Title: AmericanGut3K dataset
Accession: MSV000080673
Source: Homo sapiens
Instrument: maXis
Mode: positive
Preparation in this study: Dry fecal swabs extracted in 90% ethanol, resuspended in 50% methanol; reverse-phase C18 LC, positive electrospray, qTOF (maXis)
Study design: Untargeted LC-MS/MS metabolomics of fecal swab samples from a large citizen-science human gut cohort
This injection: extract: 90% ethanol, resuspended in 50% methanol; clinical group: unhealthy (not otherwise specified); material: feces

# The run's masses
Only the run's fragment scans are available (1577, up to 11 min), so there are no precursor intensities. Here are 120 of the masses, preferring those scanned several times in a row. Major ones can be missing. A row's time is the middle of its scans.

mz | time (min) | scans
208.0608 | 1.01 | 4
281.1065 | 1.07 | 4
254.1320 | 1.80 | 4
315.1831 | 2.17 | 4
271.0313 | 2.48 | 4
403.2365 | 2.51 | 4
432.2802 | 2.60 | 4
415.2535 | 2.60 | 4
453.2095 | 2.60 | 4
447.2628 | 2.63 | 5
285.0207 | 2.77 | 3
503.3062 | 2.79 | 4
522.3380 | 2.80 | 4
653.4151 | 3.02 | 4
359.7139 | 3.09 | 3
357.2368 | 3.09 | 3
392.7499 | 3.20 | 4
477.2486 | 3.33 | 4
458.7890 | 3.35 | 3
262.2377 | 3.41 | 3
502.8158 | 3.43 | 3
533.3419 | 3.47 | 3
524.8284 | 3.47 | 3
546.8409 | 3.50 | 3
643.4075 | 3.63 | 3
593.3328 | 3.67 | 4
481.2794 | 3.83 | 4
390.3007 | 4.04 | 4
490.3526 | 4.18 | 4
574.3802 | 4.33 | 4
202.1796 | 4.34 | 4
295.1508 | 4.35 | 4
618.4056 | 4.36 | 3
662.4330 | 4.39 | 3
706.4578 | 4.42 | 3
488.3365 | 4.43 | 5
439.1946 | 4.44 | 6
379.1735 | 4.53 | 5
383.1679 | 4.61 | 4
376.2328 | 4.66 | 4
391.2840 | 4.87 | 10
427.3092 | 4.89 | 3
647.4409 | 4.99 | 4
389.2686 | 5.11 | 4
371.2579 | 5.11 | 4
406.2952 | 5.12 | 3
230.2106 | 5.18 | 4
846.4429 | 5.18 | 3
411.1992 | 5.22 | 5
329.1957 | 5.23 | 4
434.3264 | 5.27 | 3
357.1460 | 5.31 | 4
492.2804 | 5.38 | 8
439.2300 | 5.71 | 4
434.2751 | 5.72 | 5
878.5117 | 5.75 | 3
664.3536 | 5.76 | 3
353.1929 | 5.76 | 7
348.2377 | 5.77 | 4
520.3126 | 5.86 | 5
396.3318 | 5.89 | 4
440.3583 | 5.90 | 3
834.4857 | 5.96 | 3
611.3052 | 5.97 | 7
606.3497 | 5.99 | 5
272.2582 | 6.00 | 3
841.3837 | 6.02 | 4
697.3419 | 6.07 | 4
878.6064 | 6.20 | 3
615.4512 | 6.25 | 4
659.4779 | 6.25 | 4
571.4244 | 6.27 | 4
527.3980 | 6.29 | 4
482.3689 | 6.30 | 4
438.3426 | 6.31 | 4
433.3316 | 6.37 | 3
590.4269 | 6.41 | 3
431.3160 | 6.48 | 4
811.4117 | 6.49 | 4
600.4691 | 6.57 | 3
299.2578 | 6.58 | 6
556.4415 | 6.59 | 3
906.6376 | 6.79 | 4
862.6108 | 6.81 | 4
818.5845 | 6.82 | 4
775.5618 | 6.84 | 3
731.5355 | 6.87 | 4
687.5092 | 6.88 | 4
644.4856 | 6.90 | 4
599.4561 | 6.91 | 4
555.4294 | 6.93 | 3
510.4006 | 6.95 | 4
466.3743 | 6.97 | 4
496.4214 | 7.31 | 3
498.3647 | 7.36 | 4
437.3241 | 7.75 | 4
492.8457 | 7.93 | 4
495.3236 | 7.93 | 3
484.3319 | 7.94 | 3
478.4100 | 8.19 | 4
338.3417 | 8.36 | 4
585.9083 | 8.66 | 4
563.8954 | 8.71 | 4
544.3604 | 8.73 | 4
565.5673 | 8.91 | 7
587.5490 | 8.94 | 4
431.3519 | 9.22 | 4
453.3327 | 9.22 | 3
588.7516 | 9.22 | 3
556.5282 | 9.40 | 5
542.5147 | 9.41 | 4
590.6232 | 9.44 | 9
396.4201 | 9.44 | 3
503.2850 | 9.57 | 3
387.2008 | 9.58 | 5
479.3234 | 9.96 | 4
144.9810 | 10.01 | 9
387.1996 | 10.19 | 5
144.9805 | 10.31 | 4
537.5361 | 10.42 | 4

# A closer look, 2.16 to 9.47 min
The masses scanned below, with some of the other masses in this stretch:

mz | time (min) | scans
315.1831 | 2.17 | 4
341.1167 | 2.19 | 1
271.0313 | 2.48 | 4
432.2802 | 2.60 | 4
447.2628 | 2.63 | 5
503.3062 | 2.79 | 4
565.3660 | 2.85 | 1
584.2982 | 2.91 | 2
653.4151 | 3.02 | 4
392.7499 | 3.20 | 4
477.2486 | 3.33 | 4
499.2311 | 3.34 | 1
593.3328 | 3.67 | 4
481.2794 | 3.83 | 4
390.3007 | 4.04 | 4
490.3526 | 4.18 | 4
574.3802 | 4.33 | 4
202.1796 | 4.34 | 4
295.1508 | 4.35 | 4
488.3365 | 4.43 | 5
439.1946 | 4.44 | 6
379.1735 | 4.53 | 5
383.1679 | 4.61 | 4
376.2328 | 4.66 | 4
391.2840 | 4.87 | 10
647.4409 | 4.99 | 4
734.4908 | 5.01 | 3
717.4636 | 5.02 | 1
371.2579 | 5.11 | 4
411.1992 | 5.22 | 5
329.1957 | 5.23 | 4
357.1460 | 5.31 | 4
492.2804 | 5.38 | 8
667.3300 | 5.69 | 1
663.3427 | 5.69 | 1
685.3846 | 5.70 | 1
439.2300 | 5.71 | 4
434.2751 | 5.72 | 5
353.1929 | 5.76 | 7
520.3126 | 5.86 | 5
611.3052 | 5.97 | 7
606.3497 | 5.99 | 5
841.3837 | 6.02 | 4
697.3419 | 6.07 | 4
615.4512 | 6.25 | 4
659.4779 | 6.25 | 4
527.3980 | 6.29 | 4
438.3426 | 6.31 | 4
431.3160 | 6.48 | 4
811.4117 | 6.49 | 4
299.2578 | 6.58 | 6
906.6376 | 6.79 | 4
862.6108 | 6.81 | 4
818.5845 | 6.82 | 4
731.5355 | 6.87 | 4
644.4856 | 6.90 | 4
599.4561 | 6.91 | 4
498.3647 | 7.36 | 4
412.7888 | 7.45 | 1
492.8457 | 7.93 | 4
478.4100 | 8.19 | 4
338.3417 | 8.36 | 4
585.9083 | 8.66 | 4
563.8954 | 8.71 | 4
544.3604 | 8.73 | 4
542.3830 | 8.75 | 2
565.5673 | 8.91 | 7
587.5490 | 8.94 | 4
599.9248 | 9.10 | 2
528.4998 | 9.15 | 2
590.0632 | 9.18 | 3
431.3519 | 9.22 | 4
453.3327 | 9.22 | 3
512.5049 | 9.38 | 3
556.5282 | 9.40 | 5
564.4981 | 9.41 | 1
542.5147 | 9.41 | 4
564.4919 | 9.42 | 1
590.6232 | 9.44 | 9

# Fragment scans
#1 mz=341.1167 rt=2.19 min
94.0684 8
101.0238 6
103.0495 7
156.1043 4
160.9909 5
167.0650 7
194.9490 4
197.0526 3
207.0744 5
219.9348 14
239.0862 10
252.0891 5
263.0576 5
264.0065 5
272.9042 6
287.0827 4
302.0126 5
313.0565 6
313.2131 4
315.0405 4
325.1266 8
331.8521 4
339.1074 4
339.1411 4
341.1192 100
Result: Low-mass fragments fit 103.0495 C3H7N2O2+, 101.0238 C4H5O3+. Formula: undetermined. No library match.

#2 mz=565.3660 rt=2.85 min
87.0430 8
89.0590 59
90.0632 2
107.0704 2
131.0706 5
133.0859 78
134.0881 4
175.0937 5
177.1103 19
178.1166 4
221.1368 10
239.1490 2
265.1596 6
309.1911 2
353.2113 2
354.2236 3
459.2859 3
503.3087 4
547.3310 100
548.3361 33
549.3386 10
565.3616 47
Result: Low-mass fragments fit 133.0859 C6H13O3+, 131.0706 C6H11O3+, 89.0590 C4H9O2+, 87.0430 C4H7O2+. Possible markers: 133.0859 (polyethylene glycol unit), 89.0590 (polyethylene glycol unit). Formula: undetermined. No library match.

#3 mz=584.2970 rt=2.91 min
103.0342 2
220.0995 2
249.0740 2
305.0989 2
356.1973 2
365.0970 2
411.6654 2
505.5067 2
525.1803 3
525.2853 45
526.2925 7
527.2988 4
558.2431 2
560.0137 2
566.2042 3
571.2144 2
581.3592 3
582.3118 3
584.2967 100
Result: Formula candidates: C29H47NO9P+, score 0.09. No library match.

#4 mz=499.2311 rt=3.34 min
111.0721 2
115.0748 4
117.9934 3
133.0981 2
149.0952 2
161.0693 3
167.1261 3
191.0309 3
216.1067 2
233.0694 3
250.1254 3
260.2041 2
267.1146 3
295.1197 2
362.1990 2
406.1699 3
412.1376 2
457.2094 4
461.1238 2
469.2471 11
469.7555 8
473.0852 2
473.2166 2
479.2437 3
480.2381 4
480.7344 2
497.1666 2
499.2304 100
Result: Composition C26H36NaO8+; not identified further. This ion alone may not settle the call.

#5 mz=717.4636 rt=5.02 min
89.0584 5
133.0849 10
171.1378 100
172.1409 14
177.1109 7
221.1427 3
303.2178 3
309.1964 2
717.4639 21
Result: Likely CCCCCCCC(=O)OCCOCCOCCOCCOCCOCCOCCOCCOCCOCCOCCOCCOCCO (C34H68O15, [M+H]+). Class: Fatty Acyls.
Annotated peaks: 133.0849: C6H13O3+; 171.1378: C10H19O2+; 177.1109: C8H17O4+; 717.4639: C34H69O15+ precursor
Candidates for C34H68O15 [M+H]+, with the chance of each: CCCCCCCC(=O)OCCOCCOCCOCCOCCOCCOCCOCCOCCOCCOCCOCCOCCO 75%; none of these 25%

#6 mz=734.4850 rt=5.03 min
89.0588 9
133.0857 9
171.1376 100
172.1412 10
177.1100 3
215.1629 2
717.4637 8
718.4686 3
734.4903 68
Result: Elutes with scan 5, and together they fit one molecule, C34H68O15, as [M+H]+ there and [M+NH4]+ here. Likely CCCCCCCC(=O)OCCOCCOCCOCCOCCOCCOCCOCCOCCOCCOCCOCCOCCO (C34H68O15, [M+NH4]+). Class: Fatty Acyls.
Annotated peaks: 89.0588: C4H9O2+; 133.0857: C6H13O3+; 171.1376: C10H19O2+; 717.4637: C34H69O15+ (NH3 lost); 734.4903: C34H72NO15+ precursor
Candidates for C34H68O15 [M+NH4]+, with the chance of each: CCCCCCCC(=O)OCCOCCOCCOCCOCCOCCOCCOCCOCCOCCOCCOCCOCCO 74%; CCCCC(CC)C(=O)OCCOCCOCCOCCOCCOCCOCCOCCOCCOCCOCCOCCOCCO 4%; none of these 22%

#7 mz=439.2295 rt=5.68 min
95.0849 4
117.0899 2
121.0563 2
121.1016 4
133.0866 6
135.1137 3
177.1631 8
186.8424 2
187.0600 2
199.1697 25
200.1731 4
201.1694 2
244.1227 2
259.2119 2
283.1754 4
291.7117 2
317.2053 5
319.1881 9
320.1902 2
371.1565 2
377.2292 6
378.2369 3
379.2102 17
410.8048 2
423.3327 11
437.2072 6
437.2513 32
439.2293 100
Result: C21H36NaO8+; most likely C21H36O8 as [M+Na]+. No structure assigned. Class: Carboxylic acids and derivatives.
Annotated peaks: 95.0849: C7H11+; 117.0899: C6H13O2+; 121.1016: C9H13+; 133.0866: C6H13O3+; 177.1631: C13H21+; 187.0600: C8H11O5+; 199.1697: C12H23O2+; 283.1754: C12H27O7+ (C9H9NaO lost); 377.2292: C20H34NaO5+ (CH2O3 lost); 439.2293: C21H36NaO8+ precursor
Candidates for C21H36O8 [M+Na]+, with the chance of each: [(2S,3S,4R)-2,3,4-triacetyloxytridecyl] acetate, CCCCCCCCCC(OC(C)=O)C(OC(C)=O)C(COC(C)=O)OC(C)=O 16%; [7-acetyloxy-4,4-bis(3-acetyloxypropyl)heptyl] acetate, CC(=O)OCCCC(CCCOC(C)=O)(CCCOC(C)=O)CCCOC(C)=O 9%; none of these 75%

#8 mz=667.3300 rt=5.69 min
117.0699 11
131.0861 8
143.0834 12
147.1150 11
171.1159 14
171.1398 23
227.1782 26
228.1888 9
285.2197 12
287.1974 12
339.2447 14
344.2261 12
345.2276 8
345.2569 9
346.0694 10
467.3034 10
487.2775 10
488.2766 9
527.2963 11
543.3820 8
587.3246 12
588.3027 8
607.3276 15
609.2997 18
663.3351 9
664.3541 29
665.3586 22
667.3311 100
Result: Best ion formula, uncertain: C32H52NaO13+. A better scan would help confirm this.

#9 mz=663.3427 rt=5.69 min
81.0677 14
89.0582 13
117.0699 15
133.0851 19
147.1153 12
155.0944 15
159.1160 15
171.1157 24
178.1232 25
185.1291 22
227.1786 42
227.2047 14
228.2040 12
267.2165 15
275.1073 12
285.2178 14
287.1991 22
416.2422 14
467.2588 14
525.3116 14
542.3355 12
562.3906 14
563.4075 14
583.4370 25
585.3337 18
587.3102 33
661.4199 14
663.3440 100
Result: Low-mass fragments fit 159.1160 C12H15+, 117.0699 C9H9+. Formula: undetermined. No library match.

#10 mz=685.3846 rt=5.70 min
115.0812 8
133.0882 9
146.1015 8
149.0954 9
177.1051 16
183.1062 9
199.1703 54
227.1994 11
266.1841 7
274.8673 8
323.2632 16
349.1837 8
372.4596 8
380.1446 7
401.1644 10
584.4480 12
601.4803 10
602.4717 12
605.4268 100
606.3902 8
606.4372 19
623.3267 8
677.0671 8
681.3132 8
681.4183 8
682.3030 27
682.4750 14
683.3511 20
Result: Losses from the precursor: SO3 to 605.4268. Formula: undetermined. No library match.

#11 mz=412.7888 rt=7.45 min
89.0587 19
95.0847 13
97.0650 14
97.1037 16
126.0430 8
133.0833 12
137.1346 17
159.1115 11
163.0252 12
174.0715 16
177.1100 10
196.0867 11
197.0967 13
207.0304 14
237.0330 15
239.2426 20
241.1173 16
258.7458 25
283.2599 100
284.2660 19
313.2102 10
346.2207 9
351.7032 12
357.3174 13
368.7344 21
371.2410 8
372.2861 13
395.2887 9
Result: Low-mass fragments fit 97.0650 C6H9O+, 95.0847 C7H11+, 89.0587 C4H9O2+. Possible markers: 89.0587 (polyethylene glycol unit). Formula: undetermined. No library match.

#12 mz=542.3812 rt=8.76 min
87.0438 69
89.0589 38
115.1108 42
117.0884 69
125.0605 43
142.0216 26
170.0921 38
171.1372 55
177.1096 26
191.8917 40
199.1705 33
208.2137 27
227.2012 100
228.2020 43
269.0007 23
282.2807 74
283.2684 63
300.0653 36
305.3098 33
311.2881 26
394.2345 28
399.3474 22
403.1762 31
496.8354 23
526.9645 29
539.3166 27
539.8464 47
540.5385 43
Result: Low-mass fragments fit 125.0605 C7H9O2+, 89.0589 C4H9O2+, 87.0438 C4H7O2+. Possible markers: 89.0589 (polyethylene glycol unit). Formula: undetermined. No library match.

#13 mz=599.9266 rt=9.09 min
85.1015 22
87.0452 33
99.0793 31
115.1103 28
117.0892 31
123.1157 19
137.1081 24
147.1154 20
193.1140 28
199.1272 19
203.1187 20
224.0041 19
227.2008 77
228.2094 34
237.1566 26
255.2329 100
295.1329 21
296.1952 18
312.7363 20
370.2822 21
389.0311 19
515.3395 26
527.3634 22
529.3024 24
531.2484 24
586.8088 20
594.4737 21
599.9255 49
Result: Low-mass fragments fit 137.1081 C8H13N2+, 85.1015 C6H13+. Formula: undetermined. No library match.

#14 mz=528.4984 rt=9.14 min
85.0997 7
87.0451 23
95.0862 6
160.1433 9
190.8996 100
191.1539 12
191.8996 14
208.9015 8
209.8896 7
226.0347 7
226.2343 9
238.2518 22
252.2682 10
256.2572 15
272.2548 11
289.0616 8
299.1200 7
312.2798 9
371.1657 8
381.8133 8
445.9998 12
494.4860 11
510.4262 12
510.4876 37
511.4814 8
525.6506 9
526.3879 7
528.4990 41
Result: Best ion formula, uncertain: C32H66NO4+. Some main peaks are unassigned, so the spectrum may be mixed.

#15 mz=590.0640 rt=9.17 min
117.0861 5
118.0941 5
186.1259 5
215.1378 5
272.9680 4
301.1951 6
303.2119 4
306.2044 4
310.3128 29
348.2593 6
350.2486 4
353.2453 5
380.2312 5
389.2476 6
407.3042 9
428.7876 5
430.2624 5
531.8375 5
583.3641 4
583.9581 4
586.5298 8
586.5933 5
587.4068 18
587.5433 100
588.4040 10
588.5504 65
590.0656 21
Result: Likely inorganic or metal-containing ion.

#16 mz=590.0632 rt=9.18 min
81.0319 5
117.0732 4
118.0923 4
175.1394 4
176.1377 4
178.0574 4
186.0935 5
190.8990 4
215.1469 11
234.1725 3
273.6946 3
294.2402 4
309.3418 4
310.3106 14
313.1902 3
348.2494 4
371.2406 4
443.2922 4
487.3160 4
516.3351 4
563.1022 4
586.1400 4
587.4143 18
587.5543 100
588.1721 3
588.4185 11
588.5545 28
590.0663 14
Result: Likely inorganic or metal-containing ion. A better scan would help confirm this.

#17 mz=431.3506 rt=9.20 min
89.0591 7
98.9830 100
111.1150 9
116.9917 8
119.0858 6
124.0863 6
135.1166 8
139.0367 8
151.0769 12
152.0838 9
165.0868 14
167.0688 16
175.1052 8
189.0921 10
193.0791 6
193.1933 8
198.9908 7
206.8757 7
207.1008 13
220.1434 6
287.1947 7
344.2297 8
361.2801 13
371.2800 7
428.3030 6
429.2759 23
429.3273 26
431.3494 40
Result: Composition C28H47O3+; not identified further. A better scan would help confirm this. Some main peaks are unassigned, so the spectrum may be mixed.

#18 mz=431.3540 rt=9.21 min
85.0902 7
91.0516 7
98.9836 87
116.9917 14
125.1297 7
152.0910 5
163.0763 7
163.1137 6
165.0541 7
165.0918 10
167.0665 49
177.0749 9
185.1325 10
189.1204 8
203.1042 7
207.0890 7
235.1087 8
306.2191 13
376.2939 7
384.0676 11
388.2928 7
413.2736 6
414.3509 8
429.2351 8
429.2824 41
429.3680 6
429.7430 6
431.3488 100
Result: Composition C28H47O3+; not identified further. A better scan would help confirm this. Some main peaks are unassigned, so the spectrum may be mixed.

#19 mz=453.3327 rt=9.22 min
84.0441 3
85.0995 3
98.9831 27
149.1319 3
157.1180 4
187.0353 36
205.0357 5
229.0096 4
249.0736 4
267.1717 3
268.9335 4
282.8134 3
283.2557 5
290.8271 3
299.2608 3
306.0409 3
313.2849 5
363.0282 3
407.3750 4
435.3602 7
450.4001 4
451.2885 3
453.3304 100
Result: Best ion formula, uncertain: C23H50O6P+. A better scan would help confirm this.
Annotated peaks: 98.9831: H4O4P+; 149.1319: C11H17+; 187.0353: C4H12O6P+; 267.1717: C12H28O4P+ (C11H22O2 lost); 453.3304: C23H50O6P+ precursor
Candidates for C23H49O6P [M+H]+, with the chance of each: 2,3-dihydroxypropyl icosyl hydrogen phosphate, CCCCCCCCCCCCCCCCCCCCOP(=O)(O)OCC(O)CO 8%; CC(C)(CCCCCO)CCCCOCCCCC(C)(C)CCCCOP(=O)(O)O 3%; none of these 89%

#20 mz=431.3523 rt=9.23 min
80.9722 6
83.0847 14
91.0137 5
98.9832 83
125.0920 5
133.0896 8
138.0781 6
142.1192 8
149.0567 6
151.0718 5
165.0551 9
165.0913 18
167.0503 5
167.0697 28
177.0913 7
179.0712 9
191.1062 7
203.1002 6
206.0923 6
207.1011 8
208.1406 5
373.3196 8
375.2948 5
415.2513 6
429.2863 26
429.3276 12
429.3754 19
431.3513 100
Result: Composition C28H47O3+; not identified further. A better scan would help confirm this.

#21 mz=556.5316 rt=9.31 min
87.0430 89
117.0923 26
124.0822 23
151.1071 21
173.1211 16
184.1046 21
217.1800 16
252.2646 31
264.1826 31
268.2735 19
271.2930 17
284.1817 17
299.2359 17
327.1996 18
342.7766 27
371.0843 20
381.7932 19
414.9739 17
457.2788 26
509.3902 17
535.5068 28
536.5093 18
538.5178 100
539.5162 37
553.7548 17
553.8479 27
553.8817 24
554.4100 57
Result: Losses from the precursor: H2O to 538.5178. Low-mass fragments fit 151.1071 C5H15N2O3+, 87.0430 C4H7O2+. Formula: undetermined. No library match.

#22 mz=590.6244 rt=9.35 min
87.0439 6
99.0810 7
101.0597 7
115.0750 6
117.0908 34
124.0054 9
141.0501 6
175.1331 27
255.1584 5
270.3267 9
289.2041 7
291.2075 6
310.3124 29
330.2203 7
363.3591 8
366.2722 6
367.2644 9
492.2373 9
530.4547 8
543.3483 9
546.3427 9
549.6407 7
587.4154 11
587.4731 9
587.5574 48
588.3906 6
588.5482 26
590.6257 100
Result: Low-mass fragments fit 99.0810 C6H11O+, 87.0439 C4H7O2+. Formula: undetermined. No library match.

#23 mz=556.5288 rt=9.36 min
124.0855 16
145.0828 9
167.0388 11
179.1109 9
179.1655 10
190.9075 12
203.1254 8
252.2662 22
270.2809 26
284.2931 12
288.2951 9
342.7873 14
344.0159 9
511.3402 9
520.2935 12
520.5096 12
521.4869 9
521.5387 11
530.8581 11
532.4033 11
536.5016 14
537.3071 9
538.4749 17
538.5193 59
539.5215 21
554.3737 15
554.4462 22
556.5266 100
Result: Composition C34H70NO4+; not identified further.

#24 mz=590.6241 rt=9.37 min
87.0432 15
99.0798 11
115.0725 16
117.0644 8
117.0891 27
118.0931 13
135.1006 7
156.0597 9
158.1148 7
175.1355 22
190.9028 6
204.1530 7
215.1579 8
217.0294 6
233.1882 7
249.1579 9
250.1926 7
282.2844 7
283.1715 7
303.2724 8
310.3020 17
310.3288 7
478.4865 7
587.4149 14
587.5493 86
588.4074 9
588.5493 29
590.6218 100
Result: Low-mass fragments fit 135.1006 C6H15O3+, 87.0432 C4H7O2+. Formula: undetermined. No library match.

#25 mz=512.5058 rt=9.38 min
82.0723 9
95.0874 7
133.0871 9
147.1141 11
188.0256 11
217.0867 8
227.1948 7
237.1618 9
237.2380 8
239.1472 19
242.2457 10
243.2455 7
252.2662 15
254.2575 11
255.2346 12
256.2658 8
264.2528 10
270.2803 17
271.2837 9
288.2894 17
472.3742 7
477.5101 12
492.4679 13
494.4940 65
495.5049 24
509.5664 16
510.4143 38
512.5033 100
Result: Composition C32H66NO3+; not identified further. A better scan would help confirm this.

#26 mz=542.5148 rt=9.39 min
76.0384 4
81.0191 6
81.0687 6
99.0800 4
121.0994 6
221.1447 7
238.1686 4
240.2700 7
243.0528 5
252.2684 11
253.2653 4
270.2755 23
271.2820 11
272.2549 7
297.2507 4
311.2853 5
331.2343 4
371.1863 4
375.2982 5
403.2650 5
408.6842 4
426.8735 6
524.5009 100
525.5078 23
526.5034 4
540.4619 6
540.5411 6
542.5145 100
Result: Probably Cer 33:0;O3, C33H67NO4, as [M+H]+. A better scan would help confirm this.
Annotated peaks: 81.0687: C6H9+; 99.0800: C6H11O+; 252.2684: C17H34N+; 524.5009: C33H66NO3+ (H2O lost); 542.5145: C33H68NO4+ precursor

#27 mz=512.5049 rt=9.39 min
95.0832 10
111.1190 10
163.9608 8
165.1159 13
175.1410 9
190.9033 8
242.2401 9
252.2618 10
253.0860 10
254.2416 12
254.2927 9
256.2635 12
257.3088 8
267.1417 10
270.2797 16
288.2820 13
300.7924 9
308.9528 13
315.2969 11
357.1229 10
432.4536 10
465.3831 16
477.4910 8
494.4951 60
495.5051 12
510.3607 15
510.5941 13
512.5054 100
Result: Best ion formula, uncertain: C32H66NO3+.

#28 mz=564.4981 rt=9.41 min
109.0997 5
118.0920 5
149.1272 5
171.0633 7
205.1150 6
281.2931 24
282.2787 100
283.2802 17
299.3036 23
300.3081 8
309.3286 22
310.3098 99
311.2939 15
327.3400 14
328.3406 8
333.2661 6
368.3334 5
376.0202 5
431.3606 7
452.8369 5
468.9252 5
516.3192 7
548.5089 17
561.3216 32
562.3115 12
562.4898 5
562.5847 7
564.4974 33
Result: Elutes with scan 26, and together they fit one molecule, C33H67NO4, as [M+H]+ there and [M+Na]+ here. Tentatively the lipid Cer 33:0;O3 (C33H67NO4, [M+Na]+). This ion alone may not settle the call.
Annotated peaks: 171.0633: C6H12NaO4+; 282.2787: C18H36NO+; 310.3098: C20H40NO+; 311.2939: C20H39O2+; 564.4974: C33H67NNaO4+ precursor

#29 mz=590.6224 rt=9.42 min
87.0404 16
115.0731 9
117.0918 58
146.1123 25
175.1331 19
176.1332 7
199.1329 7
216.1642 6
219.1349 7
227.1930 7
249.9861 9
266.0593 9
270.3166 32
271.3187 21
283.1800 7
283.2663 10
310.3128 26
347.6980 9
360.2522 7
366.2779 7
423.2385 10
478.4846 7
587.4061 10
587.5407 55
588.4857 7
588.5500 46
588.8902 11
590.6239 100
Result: Best ion formula, uncertain: C40H80NO+. Some main peaks are unassigned, so the spectrum may be mixed.

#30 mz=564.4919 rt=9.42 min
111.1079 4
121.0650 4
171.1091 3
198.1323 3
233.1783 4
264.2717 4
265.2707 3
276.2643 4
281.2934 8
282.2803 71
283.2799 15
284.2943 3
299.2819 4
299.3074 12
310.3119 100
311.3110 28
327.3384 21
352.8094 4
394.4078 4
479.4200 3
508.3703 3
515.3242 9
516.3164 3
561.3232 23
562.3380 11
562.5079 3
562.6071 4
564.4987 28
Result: Best ion formula, uncertain: C33H67NNaO4+. This ion alone may not settle the call.

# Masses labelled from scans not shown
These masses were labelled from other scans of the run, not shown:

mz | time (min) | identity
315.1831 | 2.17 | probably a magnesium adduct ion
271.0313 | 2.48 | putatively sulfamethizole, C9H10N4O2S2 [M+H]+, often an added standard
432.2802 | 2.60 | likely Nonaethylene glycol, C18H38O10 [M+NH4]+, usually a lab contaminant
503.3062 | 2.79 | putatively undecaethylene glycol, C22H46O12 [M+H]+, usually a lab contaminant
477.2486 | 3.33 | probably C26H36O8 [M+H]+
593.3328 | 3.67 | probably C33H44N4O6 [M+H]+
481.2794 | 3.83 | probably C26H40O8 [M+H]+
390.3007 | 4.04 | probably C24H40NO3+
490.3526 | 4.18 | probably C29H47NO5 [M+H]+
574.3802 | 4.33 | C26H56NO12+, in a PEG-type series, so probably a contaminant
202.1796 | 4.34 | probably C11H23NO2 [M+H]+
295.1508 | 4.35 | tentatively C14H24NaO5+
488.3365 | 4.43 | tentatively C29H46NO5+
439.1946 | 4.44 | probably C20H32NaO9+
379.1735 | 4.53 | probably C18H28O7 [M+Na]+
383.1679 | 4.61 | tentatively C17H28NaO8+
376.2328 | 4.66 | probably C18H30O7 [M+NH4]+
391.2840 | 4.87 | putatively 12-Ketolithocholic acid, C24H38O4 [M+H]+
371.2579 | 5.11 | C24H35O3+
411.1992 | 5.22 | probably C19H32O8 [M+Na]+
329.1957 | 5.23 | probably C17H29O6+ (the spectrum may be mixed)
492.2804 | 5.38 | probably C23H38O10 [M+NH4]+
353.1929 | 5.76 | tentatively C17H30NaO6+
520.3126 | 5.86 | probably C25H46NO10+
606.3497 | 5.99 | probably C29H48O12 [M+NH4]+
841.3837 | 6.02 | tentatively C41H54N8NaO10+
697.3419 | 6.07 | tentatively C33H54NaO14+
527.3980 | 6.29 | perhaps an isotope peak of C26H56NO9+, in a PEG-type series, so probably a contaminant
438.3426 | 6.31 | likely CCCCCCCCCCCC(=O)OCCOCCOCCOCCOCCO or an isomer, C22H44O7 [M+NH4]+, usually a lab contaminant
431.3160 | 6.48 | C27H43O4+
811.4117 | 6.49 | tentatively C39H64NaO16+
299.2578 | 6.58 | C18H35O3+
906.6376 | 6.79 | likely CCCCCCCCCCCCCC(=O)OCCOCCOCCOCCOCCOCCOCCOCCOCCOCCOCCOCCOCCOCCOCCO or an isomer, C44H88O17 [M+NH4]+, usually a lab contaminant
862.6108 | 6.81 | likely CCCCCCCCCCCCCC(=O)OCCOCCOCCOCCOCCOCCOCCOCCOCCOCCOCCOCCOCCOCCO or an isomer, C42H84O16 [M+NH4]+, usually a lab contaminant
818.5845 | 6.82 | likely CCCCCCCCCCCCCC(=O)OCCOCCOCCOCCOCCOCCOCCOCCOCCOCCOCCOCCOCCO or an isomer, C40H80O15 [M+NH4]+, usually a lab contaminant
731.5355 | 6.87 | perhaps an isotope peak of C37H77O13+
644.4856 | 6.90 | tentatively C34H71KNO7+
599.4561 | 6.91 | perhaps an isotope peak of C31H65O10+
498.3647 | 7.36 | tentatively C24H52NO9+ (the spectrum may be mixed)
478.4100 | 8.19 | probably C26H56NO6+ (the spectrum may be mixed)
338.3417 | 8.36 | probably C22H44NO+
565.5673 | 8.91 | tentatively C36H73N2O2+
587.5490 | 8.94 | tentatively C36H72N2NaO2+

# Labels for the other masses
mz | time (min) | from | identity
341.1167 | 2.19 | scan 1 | unlabelled
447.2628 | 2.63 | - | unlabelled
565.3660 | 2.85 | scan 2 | unlabelled
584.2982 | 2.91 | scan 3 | unlabelled
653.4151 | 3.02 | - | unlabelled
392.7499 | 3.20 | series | probably an ethoxylated polymer, in a series with steps of C2H4O
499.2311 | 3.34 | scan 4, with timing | probably [M+Na]+ of the molecule that gives 477.2486 (C26H36O8)
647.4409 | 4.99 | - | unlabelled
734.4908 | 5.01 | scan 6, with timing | probably [M+NH4]+ of the molecule that gives 717.4636 (C34H68O15), usually a lab contaminant
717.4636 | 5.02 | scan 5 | likely CCCCCCCC(=O)OCCOCCOCCOCCOCCOCCOCCOCCOCCOCCOCCOCCOCCO, C34H68O15 [M+H]+, usually a lab contaminant
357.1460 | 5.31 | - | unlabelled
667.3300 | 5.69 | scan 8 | tentatively C32H52NaO13+
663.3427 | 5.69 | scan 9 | unlabelled
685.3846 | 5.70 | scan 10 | unlabelled
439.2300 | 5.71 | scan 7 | probably C21H36O8 [M+Na]+
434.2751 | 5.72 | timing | probably [M+NH4]+ of the molecule that gives 439.2300 (C21H36O8)
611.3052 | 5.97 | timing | probably [M+Na]+ of the molecule that gives 606.3497 (C29H48O12)
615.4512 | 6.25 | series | probably an ethoxylated polymer, in a series with steps of C2H4O
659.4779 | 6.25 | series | probably an ethoxylated polymer, in a series with steps of C2H4O
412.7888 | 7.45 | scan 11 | unlabelled
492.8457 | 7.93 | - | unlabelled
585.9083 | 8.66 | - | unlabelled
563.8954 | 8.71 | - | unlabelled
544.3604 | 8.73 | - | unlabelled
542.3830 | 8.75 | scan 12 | unlabelled
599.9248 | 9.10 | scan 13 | unlabelled
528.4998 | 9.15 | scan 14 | tentatively C32H66NO4+ (the spectrum may be mixed)
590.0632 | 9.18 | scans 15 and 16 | probably an inorganic or metal-containing ion
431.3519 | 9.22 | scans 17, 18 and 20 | probably C28H47O3+ (the spectrum may be mixed)
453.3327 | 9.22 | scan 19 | tentatively C23H50O6P+
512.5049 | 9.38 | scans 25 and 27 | probably C32H66NO3+
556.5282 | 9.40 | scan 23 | probably C34H70NO4+
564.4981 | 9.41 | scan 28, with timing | probably [M+Na]+ of the molecule that gives 542.5147 (likely Cer 33:0;O3)
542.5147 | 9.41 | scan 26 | likely Cer 33:0;O3, C33H67NO4 [M+H]+
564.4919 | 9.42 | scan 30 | tentatively C33H67NNaO4+
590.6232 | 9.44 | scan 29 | tentatively C40H80NO+ (the spectrum may be mixed)

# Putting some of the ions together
- At 3.33 min, 2 masses probably come from one molecule, C26H36O8: 477.2486 [M+H]+ and 499.2311 [M+Na]+.
- At 5.02 min, 2 masses probably come from one molecule, likely CCCCCCCC(=O)OCCOCCOCCOCCOCCOCCOCCOCCOCCOCCOCCOCCOCCO (C34H68O15), usually a lab contaminant: 717.4636 [M+H]+ and 734.4908 [M+NH4]+.
- At 5.71 min, 2 masses probably come from one molecule, C21H36O8: 439.2300 [M+Na]+ and 434.2751 [M+NH4]+.
- At 5.99 min, 2 masses probably come from one molecule, C29H48O12: 606.3497 [M+NH4]+ and 611.3052 [M+Na]+.
- At 9.41 min, 2 masses probably come from one molecule, likely Cer 33:0;O3 (C33H67NO4): 542.5147 [M+H]+ and 564.4981 [M+Na]+.